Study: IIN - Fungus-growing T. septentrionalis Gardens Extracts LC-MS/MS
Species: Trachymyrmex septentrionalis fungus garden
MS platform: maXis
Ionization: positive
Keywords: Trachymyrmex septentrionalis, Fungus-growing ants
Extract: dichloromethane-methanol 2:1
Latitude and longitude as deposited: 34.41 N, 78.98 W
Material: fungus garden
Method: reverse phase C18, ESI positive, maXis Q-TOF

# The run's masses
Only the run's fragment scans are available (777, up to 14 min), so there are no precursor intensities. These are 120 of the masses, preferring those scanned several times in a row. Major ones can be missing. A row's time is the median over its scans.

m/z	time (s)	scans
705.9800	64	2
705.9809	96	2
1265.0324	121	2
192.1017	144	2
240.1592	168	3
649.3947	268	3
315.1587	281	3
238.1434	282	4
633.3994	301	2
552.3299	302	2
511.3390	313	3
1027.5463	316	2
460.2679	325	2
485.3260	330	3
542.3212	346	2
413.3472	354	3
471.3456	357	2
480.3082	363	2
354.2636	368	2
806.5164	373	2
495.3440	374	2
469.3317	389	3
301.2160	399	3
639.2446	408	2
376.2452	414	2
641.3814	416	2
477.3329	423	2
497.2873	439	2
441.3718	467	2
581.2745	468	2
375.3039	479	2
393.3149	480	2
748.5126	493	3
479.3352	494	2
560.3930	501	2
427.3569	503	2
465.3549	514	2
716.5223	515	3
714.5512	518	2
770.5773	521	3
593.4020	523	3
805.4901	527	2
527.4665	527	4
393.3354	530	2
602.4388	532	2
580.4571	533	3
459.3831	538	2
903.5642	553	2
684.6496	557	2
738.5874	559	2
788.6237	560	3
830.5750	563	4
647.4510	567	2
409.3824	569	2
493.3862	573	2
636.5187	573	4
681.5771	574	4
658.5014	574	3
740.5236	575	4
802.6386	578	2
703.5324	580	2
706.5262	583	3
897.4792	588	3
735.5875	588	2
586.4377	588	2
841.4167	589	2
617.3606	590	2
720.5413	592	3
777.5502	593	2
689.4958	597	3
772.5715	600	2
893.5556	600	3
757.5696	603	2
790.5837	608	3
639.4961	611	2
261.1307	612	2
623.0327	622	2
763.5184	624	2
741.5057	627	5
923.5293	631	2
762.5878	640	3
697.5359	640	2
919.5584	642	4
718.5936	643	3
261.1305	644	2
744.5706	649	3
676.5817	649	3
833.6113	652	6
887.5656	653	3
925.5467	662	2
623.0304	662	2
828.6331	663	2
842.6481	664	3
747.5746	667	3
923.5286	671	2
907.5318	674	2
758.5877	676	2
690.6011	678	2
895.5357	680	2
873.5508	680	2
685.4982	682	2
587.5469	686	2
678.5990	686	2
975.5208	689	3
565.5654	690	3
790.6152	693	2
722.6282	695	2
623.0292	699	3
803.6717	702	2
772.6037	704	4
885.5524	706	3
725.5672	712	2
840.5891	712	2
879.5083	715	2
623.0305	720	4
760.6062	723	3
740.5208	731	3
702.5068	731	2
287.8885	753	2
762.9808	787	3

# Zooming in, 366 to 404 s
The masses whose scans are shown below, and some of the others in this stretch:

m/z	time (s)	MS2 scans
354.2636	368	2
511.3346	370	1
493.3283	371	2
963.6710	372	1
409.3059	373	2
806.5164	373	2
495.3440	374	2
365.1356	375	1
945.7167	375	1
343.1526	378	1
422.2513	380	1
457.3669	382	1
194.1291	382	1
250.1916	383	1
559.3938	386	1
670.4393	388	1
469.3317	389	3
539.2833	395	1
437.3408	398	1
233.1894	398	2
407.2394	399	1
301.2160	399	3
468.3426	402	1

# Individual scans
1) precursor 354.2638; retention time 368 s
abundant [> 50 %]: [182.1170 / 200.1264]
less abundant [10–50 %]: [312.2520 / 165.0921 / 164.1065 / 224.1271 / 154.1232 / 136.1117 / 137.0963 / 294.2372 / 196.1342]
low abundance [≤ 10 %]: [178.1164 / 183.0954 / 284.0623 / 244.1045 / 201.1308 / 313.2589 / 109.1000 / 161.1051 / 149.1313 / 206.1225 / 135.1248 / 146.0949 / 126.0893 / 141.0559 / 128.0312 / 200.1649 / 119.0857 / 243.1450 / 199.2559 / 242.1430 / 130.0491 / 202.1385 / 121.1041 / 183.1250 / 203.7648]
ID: Composition C20H36NO4+; not identified further. Confidence 1.00.
Annotated peaks:
  109.1000 = C8H13+
  119.0857 = C9H11+
  130.0491 = C5H8NO3+
  136.1117 = C9H14N+
  137.0963 = C9H13O+
  141.0559 = C7H9O3+
  149.1313 = C11H17+
  154.1232 = C9H16NO+
  164.1065 = C10H14NO+
  165.0921 = C10H13O2+
  182.1170 = C10H16NO2+
  196.1342 = C11H18NO2+
  200.1264 = C10H18NO3+
  200.1649 = C11H22NO2+
  224.1271 = C12H18NO3+
  312.2520 = C18H34NO3+ (loss of C2H2O)

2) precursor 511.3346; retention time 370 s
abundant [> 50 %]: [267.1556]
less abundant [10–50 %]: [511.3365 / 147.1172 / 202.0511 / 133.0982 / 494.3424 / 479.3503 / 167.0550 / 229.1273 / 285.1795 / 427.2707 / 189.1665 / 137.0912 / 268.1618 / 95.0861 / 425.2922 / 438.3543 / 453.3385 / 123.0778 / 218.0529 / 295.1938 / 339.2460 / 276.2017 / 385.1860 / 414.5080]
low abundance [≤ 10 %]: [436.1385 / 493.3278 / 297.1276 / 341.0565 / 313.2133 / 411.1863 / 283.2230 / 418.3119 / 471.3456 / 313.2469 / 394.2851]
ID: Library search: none. No formula scored well. By mass alone: 147.1172 C11H15+, 95.0861 C7H11+.

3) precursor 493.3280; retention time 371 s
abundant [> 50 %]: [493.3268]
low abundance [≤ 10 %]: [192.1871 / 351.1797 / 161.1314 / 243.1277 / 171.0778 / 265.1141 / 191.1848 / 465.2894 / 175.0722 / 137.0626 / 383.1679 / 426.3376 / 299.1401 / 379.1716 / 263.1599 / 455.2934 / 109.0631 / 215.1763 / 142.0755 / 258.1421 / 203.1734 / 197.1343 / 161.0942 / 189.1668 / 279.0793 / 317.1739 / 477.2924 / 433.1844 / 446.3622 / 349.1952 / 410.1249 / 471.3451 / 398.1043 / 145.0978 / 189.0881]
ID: Composition C30H46NaO4+; not identified further. This ion alone may not settle the call.

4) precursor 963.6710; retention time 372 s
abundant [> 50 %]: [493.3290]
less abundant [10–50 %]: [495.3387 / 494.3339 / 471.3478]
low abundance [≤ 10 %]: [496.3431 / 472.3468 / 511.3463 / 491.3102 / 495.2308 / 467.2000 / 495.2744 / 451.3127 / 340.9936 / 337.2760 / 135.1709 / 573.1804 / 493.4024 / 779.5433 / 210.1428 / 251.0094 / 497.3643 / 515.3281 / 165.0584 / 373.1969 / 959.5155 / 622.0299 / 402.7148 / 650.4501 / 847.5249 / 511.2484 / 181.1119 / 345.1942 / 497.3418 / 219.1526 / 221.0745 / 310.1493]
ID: Composition C60H92NaO8+; not identified further. Confidence 0.98.
Annotated peaks:
  491.3102 = C30H44NaO4+

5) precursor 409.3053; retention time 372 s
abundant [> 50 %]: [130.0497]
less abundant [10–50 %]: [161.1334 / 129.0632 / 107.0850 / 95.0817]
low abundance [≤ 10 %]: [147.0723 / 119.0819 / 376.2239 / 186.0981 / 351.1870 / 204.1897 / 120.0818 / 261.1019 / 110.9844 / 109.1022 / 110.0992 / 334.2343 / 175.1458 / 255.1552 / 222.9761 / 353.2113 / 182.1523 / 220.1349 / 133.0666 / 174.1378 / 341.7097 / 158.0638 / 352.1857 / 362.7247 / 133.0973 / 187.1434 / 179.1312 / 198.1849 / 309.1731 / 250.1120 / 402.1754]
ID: Probably FA 18:2 amide of glutamine, C23H40N2O4, as [M+H]+. Confidence 0.75.
Annotated peaks:
  107.0850 = C8H11+
  109.1022 = C8H13+
  119.0819 = C4H11N2O2+
  120.0818 = C8H10N+
  130.0497 = C5H8NO3+
  133.0973 = C5H13N2O2+
  161.1334 = C12H17+
  182.1523 = C11H20NO+
  187.1434 = C9H19N2O2+
  198.1849 = C12H24NO+
  220.1349 = C13H18NO2+

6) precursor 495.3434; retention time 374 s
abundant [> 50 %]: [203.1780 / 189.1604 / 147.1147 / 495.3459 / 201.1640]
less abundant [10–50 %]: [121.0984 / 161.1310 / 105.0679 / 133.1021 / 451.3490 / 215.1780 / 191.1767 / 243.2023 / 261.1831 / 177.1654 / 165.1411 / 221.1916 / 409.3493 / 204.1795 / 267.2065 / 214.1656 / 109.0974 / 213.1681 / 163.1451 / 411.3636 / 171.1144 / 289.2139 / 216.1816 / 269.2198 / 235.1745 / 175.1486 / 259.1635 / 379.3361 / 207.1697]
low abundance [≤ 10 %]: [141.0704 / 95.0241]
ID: Likely formula C30H48O4 ([M+Na]+, ion C30H48NaO4+). Confidence 0.92.
Candidates for C30H48O4 [M+Na]+, with the chance of each:
  Maslinic acid, CC1(C)CCC2(C(=O)O)CCC3(C)C(=CCC4C5(C)CC(O)C(O)C(C)(C)C5CCC43C)C2C1 (10%)
  Hederagenin, CC1(C)CCC2(C(=O)O)CCC3(C)C(=CCC4C5(C)CCC(O)C(C)(CO)C5CCC43C)C2C1 (7%)
  Corosolic acid, CC1CCC2(C(=O)O)CCC3(C)C(=CCC4C5(C)CC(O)C(O)C(C)(C)C5CCC43C)C2C1C (4%)
  mesembryanthemoidigenic acid, CC1(CO)CCC2(C(=O)O)CCC3(C)C(=CCC4C5(C)CCC(O)C(C)(C)C5CCC43C)C2C1 (4%)
  not listed (75%)
Annotated peaks:
  133.1021 = C10H13+
  141.0704 = C11H9+
  175.1486 = C13H19+
  201.1640 = C15H21+
  221.1916 = C15H25O+
  409.3493 = C29H45O+ (loss of CH3NaO3)
  411.3636 = C29H47O+ (loss of CHNaO3)
  495.3459 = precursor

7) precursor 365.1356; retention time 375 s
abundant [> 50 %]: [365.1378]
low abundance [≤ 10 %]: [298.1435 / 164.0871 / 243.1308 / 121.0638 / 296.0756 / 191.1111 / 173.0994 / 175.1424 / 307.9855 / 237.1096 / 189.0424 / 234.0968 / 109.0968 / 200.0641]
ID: Composition C20H22NaO5+; not identified further. This ion alone may not settle the call.

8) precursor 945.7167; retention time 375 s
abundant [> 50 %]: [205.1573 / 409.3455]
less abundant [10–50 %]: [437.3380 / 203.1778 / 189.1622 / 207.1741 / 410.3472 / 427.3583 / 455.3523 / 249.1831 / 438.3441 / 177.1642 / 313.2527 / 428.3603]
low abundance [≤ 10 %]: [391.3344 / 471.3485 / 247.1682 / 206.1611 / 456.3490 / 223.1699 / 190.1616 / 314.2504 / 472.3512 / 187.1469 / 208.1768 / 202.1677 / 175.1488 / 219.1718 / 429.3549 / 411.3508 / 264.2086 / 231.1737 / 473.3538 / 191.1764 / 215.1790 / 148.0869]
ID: Elutes with scan 6, and together they fit one molecule, C30H48O4, as [M+Na]+ there and [2M+H]+ here. That would make the ion C60H97O8+.
Annotated peaks:
  175.1488 = C13H19+
  177.1642 = C13H21+
  187.1469 = C14H19+
  189.1622 = C14H21+
  203.1778 = C15H23+
  205.1573 = C14H21O+
  207.1741 = C14H23O+
  223.1699 = C14H23O2+
  247.1682 = C16H23O2+
  249.1831 = C16H25O2+
  313.2527 = C22H33O+
  391.3344 = C29H43+
  409.3455 = C29H45O+
  427.3583 = C29H47O2+
  437.3380 = C30H45O2+
  455.3523 = C30H47O3+
  471.3485 = C30H47O4+

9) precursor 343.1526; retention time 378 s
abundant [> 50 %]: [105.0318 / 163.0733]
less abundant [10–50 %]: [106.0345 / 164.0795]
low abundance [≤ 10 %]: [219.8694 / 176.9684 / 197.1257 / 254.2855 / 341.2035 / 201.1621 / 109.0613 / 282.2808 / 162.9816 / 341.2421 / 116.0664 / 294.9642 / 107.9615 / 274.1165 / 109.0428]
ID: Composition C20H23O5+; not identified further. This scan alone may not settle the call. Some main peaks are unassigned, so the spectrum may be mixed.

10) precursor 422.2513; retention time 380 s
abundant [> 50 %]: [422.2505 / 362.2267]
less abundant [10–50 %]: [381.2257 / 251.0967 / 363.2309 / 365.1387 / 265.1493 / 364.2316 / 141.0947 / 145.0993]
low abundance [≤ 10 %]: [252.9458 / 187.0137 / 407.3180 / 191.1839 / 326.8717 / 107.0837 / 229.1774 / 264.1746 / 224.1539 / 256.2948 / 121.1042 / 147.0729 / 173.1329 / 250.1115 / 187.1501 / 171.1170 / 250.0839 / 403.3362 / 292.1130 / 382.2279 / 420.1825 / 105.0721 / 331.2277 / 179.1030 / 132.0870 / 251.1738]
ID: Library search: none. No formula scored well. By mass alone: 173.1329 C13H17+, 171.1170 C13H15+.

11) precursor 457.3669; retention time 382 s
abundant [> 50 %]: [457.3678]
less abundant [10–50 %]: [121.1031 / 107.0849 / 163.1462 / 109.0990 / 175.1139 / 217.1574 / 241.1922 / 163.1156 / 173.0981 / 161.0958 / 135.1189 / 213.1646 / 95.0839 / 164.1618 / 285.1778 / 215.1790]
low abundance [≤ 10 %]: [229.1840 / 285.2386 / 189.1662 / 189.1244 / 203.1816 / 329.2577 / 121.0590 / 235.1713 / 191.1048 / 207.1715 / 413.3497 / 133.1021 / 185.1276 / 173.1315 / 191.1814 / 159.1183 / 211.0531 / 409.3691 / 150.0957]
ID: Composition C30H49O3+; not identified further.

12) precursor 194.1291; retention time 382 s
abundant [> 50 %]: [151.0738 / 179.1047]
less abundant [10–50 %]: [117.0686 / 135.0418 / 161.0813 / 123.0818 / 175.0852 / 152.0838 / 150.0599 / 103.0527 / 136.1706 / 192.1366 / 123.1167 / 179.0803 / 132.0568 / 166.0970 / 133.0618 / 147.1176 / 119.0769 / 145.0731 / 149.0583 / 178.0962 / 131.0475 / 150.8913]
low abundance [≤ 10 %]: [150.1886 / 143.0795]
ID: Best ion formula, uncertain: C10H16N3O+.

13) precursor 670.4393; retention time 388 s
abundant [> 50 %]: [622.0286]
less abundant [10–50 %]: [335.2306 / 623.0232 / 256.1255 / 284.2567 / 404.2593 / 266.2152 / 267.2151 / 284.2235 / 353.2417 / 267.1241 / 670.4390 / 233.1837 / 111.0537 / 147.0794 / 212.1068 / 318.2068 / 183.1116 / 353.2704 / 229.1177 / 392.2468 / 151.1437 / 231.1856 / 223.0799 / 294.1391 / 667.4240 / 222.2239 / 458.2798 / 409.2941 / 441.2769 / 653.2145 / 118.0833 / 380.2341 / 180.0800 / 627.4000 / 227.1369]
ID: Best ion formula, uncertain: C33H60N5O9+. This scan alone may not settle the call. Confidence 0.72.
Candidates for C33H59N5O9 [M+H]+, with the chance of each:
  Stephensiolide I, CCCCCCCCCCCC(=O)NC1C(=O)NC(CO)C(=O)NC(CO)C(=O)NC(C(C)C)C(=O)NC(C(C)CC)C(=O)OC1C (24%)
  not listed (76%)
Annotated peaks:
  147.0794 = C10H11O+
  180.0800 = C13H10N+
  212.1068 = C14H14NO+
  223.0799 = C8H15O7+
  229.1177 = C10H17N2O4+
  231.1856 = C15H23N2+
  256.1255 = C6H18N5O6+
  284.2235 = C16H30NO3+
  294.1391 = C9H20N5O6+
  318.2068 = C19H28NO3+
  392.2468 = C16H34N5O6+
  441.2769 = C19H41N2O9+
  458.2798 = C17H40N5O9+
  627.4000 = C31H55N4O9+ (loss of C2H5N)
  670.4390 = precursor

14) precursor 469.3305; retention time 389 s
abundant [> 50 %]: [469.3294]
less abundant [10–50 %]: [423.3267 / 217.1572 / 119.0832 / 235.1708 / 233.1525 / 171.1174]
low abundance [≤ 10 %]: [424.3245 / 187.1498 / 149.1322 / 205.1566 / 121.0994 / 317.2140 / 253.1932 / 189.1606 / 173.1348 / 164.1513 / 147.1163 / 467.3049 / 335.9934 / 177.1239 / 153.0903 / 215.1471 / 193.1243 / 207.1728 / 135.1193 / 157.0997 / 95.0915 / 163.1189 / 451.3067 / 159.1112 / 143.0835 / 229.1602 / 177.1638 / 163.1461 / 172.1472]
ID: Composition C30H45O4+; not identified further.

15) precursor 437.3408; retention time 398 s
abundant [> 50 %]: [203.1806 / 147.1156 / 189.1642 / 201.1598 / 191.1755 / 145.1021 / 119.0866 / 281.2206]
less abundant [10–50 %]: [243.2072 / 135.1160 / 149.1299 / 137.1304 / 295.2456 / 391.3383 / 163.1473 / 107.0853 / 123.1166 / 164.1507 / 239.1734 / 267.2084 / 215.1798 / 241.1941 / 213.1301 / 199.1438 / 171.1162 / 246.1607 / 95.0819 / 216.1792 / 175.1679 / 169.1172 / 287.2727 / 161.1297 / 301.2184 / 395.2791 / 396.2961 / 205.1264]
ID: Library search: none. Ranked ion formulas (unconfirmed): C22H49N2O4S+ 0.29. By mass alone: 145.1021 C11H13+, 123.1166 C9H15+, 119.0866 C9H11+, 107.0853 C8H11+.

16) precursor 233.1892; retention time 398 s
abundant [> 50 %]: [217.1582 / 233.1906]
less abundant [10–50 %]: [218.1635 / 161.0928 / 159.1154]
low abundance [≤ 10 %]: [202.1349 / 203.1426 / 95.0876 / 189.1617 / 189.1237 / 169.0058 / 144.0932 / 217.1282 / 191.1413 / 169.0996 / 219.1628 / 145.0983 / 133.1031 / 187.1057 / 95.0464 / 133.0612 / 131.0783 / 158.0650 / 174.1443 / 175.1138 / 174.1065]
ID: Likely formula C16H24O ([M+H]+, ion C16H25O+). This scan alone may not settle the call. Confidence 0.80.
Annotated peaks:
  159.1154 = C12H15+ (loss of C4H10O)
  203.1426 = C14H19O+ (loss of C2H6)
  217.1582 = C15H21O+ (loss of CH4)
  233.1906 = precursor

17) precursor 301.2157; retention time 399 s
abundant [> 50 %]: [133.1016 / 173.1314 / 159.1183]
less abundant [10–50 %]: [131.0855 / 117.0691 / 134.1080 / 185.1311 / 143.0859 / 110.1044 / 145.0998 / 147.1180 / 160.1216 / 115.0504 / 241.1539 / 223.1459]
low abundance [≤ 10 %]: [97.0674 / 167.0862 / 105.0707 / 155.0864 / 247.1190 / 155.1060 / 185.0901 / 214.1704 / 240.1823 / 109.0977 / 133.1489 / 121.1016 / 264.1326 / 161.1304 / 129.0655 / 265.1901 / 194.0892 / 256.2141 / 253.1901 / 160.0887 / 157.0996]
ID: Composition C20H29O2+; not identified further. Confidence 1.00.
Annotated peaks:
  105.0707 = C8H9+
  117.0691 = C9H9+
  121.1016 = C9H13+
  131.0855 = C10H11+
  133.1016 = C10H13+
  143.0859 = C11H11+
  145.0998 = C11H13+
  147.1180 = C11H15+
  155.0864 = C12H11+
  155.1060 = C9H15O2+
  173.1314 = C13H17+
  185.1311 = C14H17+

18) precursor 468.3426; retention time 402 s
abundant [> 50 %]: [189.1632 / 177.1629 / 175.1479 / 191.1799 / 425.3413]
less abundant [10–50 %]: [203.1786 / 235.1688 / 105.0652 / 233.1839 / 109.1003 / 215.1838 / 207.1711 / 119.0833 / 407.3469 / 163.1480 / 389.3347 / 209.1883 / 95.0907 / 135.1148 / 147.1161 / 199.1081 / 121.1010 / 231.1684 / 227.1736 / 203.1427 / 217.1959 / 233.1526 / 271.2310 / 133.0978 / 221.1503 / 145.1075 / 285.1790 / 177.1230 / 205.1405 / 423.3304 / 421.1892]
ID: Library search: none. No formula scored well. By mass alone: 163.1480 C12H19+, 145.1075 C5H13N4O+, 121.1010 C9H13+, 105.0652 C3H9N2O2+.

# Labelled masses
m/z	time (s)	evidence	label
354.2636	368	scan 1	C20H36NO4+
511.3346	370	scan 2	unknown
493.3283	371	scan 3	probably C30H46NaO4+
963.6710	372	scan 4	C60H92NaO8+
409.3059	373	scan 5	likely FA 18:2 amide of glutamine, C23H40N2O4 [M+H]+
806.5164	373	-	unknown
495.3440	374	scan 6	probably C30H48O4 [M+Na]+
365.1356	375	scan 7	probably C20H22NaO5+
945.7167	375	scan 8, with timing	probably [2M+H]+ of the molecule that gives 495.3440 (C30H48O4)
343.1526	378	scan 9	probably C20H23O5+ (the spectrum may be mixed)
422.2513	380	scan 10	unknown
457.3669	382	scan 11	probably C30H49O3+
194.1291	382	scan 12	tentatively C10H16N3O+
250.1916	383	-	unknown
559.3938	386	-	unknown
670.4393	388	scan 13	tentatively C33H60N5O9+
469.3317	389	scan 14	probably C30H45O4+
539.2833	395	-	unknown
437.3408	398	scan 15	unknown
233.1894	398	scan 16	probably C16H24O [M+H]+
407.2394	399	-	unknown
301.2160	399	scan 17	C20H29O2+
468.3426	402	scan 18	unknown

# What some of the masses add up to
- At 374 s, 2 masses probably come from one molecule, C30H48O4: 495.3440 [M+Na]+ and 945.7167 [2M+H]+.